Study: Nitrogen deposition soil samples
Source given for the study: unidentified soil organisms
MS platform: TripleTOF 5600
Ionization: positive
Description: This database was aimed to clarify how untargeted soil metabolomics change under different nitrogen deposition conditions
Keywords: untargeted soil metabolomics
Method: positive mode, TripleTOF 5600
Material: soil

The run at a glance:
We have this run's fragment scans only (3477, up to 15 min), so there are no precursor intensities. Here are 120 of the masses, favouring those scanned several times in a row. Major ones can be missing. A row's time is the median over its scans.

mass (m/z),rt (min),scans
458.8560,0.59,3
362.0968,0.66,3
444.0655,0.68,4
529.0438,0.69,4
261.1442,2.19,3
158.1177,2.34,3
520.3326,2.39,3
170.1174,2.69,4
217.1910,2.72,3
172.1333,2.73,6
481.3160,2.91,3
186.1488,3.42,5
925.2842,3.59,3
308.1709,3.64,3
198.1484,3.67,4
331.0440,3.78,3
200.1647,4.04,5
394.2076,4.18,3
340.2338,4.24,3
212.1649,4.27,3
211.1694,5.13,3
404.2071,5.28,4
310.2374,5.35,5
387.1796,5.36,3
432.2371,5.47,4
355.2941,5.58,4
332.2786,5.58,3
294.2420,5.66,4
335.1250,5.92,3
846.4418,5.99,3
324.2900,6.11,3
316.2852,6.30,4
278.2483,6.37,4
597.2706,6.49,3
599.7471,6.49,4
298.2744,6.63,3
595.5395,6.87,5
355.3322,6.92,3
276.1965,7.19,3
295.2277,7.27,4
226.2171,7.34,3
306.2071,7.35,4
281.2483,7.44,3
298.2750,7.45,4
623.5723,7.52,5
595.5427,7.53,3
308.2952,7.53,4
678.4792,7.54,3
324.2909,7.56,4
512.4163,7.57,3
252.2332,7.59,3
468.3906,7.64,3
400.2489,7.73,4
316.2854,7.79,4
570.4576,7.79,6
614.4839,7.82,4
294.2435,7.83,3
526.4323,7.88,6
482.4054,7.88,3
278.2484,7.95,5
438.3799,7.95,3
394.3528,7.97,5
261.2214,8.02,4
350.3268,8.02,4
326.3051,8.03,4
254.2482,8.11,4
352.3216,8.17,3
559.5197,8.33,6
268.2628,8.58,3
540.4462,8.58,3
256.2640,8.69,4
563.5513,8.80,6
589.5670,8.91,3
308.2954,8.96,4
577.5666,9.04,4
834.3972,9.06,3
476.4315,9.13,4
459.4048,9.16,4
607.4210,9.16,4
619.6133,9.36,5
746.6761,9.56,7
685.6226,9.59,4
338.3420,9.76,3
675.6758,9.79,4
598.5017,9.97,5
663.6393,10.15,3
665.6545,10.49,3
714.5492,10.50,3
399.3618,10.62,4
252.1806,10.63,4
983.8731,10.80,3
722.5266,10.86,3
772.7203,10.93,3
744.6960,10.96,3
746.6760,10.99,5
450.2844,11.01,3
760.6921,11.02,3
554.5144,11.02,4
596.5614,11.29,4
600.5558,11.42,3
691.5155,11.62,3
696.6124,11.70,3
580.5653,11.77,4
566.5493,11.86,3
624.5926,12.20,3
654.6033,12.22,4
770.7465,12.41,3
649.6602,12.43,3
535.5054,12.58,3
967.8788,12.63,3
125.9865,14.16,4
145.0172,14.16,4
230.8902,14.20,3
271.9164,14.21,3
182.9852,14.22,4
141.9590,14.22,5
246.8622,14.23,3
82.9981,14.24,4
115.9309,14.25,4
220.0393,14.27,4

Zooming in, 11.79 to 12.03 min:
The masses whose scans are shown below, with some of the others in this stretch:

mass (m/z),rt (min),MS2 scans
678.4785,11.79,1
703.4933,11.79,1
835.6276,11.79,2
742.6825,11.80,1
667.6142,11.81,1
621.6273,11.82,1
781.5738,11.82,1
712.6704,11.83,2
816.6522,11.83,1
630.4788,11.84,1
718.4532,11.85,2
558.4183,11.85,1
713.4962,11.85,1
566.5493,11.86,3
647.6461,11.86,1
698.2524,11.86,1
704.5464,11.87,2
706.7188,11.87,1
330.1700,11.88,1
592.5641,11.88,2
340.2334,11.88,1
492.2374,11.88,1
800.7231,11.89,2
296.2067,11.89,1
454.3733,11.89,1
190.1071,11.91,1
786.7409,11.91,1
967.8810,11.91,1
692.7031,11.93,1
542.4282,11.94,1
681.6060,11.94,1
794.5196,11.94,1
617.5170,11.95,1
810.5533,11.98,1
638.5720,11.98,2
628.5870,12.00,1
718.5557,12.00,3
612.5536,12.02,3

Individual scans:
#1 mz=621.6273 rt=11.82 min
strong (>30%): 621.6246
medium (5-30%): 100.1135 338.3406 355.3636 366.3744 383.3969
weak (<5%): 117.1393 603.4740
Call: Likely formula C40H80N2O2 ([M+H]+, ion C40H81N2O2+). (p = 0.99). Likely class: Fatty Acyls.
Structure candidates for C40H80N2O2 [M+H]+, most likely first: CCCCCCCCCCCCCCCCCC(=O)NCCCCCCNC(=O)CCCCCCCCCCCCCCC (in silico) (19%); N-[(5R)-5-(hexadecanoylamino)hexyl]octadecanamide, CCCCCCCCCCCCCCCCCC(=O)NCCCCC(C)NC(=O)CCCCCCCCCCCCCCC (7%); N-[(2R)-6-(hexadecanoylamino)hexan-2-yl]octadecanamide, CCCCCCCCCCCCCCCCCC(=O)NC(C)CCCCNC(=O)CCCCCCCCCCCCCCC (4%); not listed (70%)
Assigned peaks: 100.1135 C6H14N+; 117.1393 C6H17N2+; 338.3406 C22H44NO+; 366.3744 C24H48NO+; 383.3969 C24H51N2O+; 621.6246 C40H81N2O2+ precursor

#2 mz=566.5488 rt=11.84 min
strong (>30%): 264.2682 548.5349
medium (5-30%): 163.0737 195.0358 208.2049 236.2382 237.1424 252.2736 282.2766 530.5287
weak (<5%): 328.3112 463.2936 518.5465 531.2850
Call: Lipid: Cer 18:1;O2/18:0 (C36H71NO3, [M+H]+).
Assigned peaks: 208.2049 C14H26N+; 236.2382 C16H30N+; 264.2682 C18H34N+; 530.5287 C36H68NO+ (loss of 2 H2O)

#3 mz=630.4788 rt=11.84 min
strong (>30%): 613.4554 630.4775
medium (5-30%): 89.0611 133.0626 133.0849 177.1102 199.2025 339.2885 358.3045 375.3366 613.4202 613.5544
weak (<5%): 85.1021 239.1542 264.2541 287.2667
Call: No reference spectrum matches. No formula scored well. Neutral losses: NH3 to 613.4554. Small ions: 89.0611 C4H9O2+, 85.1021 C6H13+.

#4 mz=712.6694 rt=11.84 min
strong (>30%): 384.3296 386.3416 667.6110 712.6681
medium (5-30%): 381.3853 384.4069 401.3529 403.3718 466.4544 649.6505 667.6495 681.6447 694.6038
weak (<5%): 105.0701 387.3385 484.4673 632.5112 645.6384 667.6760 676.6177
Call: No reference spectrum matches. No formula scored well. Neutral losses: CH3NO to 667.6495, C2H7N to 667.6110.

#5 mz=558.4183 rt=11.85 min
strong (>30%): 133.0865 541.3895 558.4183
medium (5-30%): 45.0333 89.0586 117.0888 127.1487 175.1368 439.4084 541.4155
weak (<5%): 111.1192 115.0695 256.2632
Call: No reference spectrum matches. No formula scored well. Neutral losses: NH3 to 541.3895. Small ions: 127.1487 C9H19+, 89.0586 C4H9O2+, 45.0333 C2H5O+.

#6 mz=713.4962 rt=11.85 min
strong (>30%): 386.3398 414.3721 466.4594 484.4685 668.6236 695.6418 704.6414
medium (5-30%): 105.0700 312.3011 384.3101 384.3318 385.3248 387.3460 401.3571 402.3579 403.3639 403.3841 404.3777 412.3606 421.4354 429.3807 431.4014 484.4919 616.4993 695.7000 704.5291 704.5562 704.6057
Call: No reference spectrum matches. No formula scored well. Small ions: 105.0700 C8H9+.

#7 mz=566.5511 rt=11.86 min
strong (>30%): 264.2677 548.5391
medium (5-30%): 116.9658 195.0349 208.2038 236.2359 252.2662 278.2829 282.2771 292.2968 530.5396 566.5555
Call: Lipid: Cer 18:1;O2/18:0 (C36H71NO3, [M+H]+).
Assigned peaks: 236.2359 C16H30N+; 264.2677 C18H34N+; 278.2829 C19H36N+; 282.2771 C18H36NO+; 548.5391 C36H70NO2+ (loss of H2O); 566.5555 C36H72NO3+ precursor

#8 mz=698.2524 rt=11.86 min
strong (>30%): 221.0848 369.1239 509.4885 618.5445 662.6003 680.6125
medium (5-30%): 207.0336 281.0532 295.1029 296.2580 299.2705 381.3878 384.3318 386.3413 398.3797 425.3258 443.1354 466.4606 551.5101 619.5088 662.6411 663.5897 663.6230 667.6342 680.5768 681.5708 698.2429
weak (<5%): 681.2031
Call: Reads as siloxane background ion. This scan alone may not settle the call. (p = 0.93)

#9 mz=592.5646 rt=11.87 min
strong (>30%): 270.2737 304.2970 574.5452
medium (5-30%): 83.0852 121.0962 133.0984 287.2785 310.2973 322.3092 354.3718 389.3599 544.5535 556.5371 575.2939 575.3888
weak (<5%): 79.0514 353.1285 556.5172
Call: The ion is C38H74NO3+. This scan alone may not settle the call.

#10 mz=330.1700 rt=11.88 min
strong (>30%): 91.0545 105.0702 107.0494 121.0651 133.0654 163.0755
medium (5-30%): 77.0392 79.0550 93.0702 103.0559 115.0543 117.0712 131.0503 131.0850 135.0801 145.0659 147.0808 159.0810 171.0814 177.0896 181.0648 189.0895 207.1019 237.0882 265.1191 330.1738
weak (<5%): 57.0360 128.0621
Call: Tentative: 2,2`-{Methylenebis[(4,1-phenylene)oxymethylene]}bis(oxirane) (C19H20O4, [M+NH4]+), O1CC1COc1ccc(Cc2ccc(OCC3CO3)cc2)cc1, or a close isomer.
Assigned peaks: 77.0392 C6H5+; 79.0550 C6H7+; 91.0545 C7H7+; 93.0702 C7H9+; 103.0559 C8H7+; 107.0494 C7H7O+; 115.0543 C9H7+; 117.0712 C9H9+; 121.0651 C8H9O+; 133.0654 C9H9O+; 145.0659 C10H9O+; 147.0808 C10H11O+; 159.0810 C11H11O+; 163.0755 C10H11O2+; 171.0814 C12H11O+; 181.0648 C13H9O+; 189.0895 C12H13O2+; 330.1738 C19H24NO4+ precursor

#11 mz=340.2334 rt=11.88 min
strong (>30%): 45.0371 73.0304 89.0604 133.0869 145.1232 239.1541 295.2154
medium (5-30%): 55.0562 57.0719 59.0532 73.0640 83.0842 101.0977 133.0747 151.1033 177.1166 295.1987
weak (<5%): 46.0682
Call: The ion is C15H34NO7+. (p = 0.92).
Assigned peaks: 73.0640 C4H9O+; 83.0842 C6H11+; 89.0604 C4H9O2+; 101.0977 C6H13O+; 133.0869 C6H13O3+; 145.1232 C8H17O2+

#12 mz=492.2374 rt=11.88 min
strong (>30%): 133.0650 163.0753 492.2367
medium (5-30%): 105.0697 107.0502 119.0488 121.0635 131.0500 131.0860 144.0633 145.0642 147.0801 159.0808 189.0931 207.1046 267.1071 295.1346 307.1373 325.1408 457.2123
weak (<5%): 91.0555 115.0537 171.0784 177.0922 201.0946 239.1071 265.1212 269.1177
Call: Likely formula C29H30O6 ([M+NH4]+, ion C29H34NO6+). (p = 0.95).
Structure candidates for C29H30O6 [M+NH4]+, most likely first: c1ccc(OCC2CO2)c(Cc2cccc(Cc3ccccc3OCC3CO3)c2OCC2CO2)c1 (9%); CC(c1ccc(OCC2CO2)cc1)(c1ccc(OCC2CO2)cc1)c1ccc(OCC2CO2)cc1 (6%); c1cc(OCC2CO2)ccc1Cc1ccc(Cc2ccc(OCC3CO3)cc2)c(OCC2CO2)c1 (4%); not listed (81%)
Assigned peaks: 91.0555 C7H7+; 105.0697 C8H9+; 107.0502 C7H7O+; 115.0537 C9H7+; 119.0488 C8H7O+; 121.0635 C8H9O+; 131.0500 C9H7O+; 131.0860 C10H11+; 133.0650 C9H9O+; 145.0642 C10H9O+; 147.0801 C10H11O+; 159.0808 C11H11O+; 163.0753 C10H11O2+; 177.0922 C11H13O2+; 189.0931 C12H13O2+; 239.1071 C16H15O2+; 265.1212 C18H17O2+; 269.1177 C17H17O3+; 295.1346 C19H19O3+; 325.1408 C20H21O4+; 492.2367 C29H34NO6+ precursor

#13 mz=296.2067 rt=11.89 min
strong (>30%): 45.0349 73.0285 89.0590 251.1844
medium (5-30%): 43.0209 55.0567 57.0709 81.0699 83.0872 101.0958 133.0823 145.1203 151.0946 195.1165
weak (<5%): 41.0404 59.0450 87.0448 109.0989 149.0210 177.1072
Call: Likely formula C13H26O6 ([M+NH4]+, ion C13H30NO6+). (p = 0.92).
Structure candidates for C13H26O6 [M+NH4]+, most likely first: CCCCOCCOCCOCCOCCOC=O (in silico) (22%); not listed (78%)
Assigned peaks: 45.0349 C2H5O+; 57.0709 C4H9+; 73.0285 C3H5O2+; 81.0699 C6H9+; 83.0872 C6H11+; 89.0590 C4H9O2+; 101.0958 C6H13O+; 251.1844 C12H27O5+ (loss of CH3NO)

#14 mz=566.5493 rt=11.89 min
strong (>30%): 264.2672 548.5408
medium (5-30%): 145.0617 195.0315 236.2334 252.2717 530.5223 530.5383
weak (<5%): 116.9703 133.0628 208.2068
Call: A weak lead: Cer 36:1;O2, C36H71NO3, [M+H]+. (p = 0.64).
Assigned peaks: 264.2672 C18H34N+; 548.5408 C36H70NO2+ (loss of H2O)

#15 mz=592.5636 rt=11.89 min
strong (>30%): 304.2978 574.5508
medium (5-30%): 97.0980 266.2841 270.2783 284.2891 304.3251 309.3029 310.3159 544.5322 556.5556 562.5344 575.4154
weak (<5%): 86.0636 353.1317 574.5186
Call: Best ion formula, uncertain: C38H74NO3+. (p = 0.51).
Assigned peaks: 266.2841 C18H36N+; 270.2783 C17H36NO+; 304.2978 C21H38N+; 574.5508 C38H72NO2+ (loss of H2O)

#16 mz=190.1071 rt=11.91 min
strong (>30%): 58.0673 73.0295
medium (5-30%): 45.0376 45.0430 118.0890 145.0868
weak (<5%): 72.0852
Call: The ion is C8H16NO4+. (p = 0.99). Likely class: Carboxylic acids and derivatives.
Assigned peaks: 73.0295 C3H5O2+; 145.0868 C7H13O3+ (loss of CH3NO)

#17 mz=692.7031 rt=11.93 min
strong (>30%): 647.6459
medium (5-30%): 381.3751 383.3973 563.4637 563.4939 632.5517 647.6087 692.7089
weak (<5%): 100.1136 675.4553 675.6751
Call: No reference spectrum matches. Ranked ion formulas (unconfirmed): C44H90N3O2+, score 0.62; C49H90N+, score 0.09. If C44H90N3O2+: fragments: 647.6459 C42H83N2O2+, 383.3973 C24H51N2O+, 381.3751 C25H49O2+. Neutral losses: C2H7N to 647.6459.

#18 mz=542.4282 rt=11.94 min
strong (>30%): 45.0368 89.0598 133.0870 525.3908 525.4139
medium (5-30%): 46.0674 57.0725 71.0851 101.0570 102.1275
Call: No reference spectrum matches. No formula scored well. Small ions: 102.1275 C6H16N+, 89.0598 C4H9O2+, 71.0851 C5H11+.

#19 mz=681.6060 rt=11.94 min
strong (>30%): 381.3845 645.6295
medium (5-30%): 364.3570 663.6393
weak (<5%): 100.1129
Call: Best ion formula, uncertain: C42H81O6+. This ion alone may not settle the call. Much of the strong signal is not assigned to this ion.

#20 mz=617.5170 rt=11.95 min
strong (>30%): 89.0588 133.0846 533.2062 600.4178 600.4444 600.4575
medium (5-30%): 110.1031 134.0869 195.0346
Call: Best ion formula, uncertain: C37H70NaO5+. This ion alone may not settle the call.

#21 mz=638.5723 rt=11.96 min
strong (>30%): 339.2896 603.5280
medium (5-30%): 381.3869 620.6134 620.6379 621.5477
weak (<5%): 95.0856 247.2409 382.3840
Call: The ion is C39H76NO5+. (p = 1.00). Likely class: Glycerolipids.
Assigned peaks: 247.2409 C18H31+; 339.2896 C21H39O3+; 621.5477 C39H73O5+ (loss of NH3)

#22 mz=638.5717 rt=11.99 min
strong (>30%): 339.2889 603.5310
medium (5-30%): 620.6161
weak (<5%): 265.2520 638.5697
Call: Lipid: DG 18:1_18:1 (C39H72O5, [M+NH4]+).
Assigned peaks: 339.2889 C21H39O3+; 603.5310 C39H71O4+ (loss of H2O + NH3); 638.5697 C39H76NO5+ precursor

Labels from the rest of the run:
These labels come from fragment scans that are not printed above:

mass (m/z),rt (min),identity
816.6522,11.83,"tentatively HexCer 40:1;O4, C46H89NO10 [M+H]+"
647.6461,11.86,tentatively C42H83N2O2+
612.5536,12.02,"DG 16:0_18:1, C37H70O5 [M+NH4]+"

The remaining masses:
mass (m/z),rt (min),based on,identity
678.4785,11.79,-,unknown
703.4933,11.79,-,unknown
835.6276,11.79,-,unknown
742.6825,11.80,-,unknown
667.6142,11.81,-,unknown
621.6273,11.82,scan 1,probably C40H80N2O2 [M+H]+
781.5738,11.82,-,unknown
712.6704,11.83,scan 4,unknown
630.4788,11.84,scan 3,unknown
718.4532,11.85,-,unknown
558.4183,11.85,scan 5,unknown
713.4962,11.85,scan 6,unknown
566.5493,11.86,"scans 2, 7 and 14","Cer 18:1;O2/18:0, C36H71NO3 [M+H]+"
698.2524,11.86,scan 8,probably a siloxane background ion
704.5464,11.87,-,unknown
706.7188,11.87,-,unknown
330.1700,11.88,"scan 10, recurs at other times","tentatively 2,2`-{Methylenebis[(4,1-phenylene)oxymethylene]}bis(oxirane) or an isomer, C19H20O4 [M+NH4]+, usually a lab contaminant (perhaps background, or a peak's tail)"
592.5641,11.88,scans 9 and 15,probably C38H74NO3+
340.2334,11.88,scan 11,C15H34NO7+
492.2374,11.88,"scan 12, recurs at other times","probably C29H30O6 [M+NH4]+ (perhaps background, or a peak's tail)"
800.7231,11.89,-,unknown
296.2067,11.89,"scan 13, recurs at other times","probably C13H26O6 [M+NH4]+ (perhaps background, or a peak's tail)"
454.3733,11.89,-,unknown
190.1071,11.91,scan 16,C8H16NO4+
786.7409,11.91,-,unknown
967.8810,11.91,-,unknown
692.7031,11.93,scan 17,unknown
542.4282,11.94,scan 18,unknown
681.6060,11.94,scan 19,tentatively C42H81O6+ (the spectrum may be mixed)
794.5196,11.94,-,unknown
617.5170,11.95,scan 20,tentatively C37H70NaO5+
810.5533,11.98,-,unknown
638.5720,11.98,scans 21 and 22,"DG 18:1_18:1, C39H72O5 [M+NH4]+"
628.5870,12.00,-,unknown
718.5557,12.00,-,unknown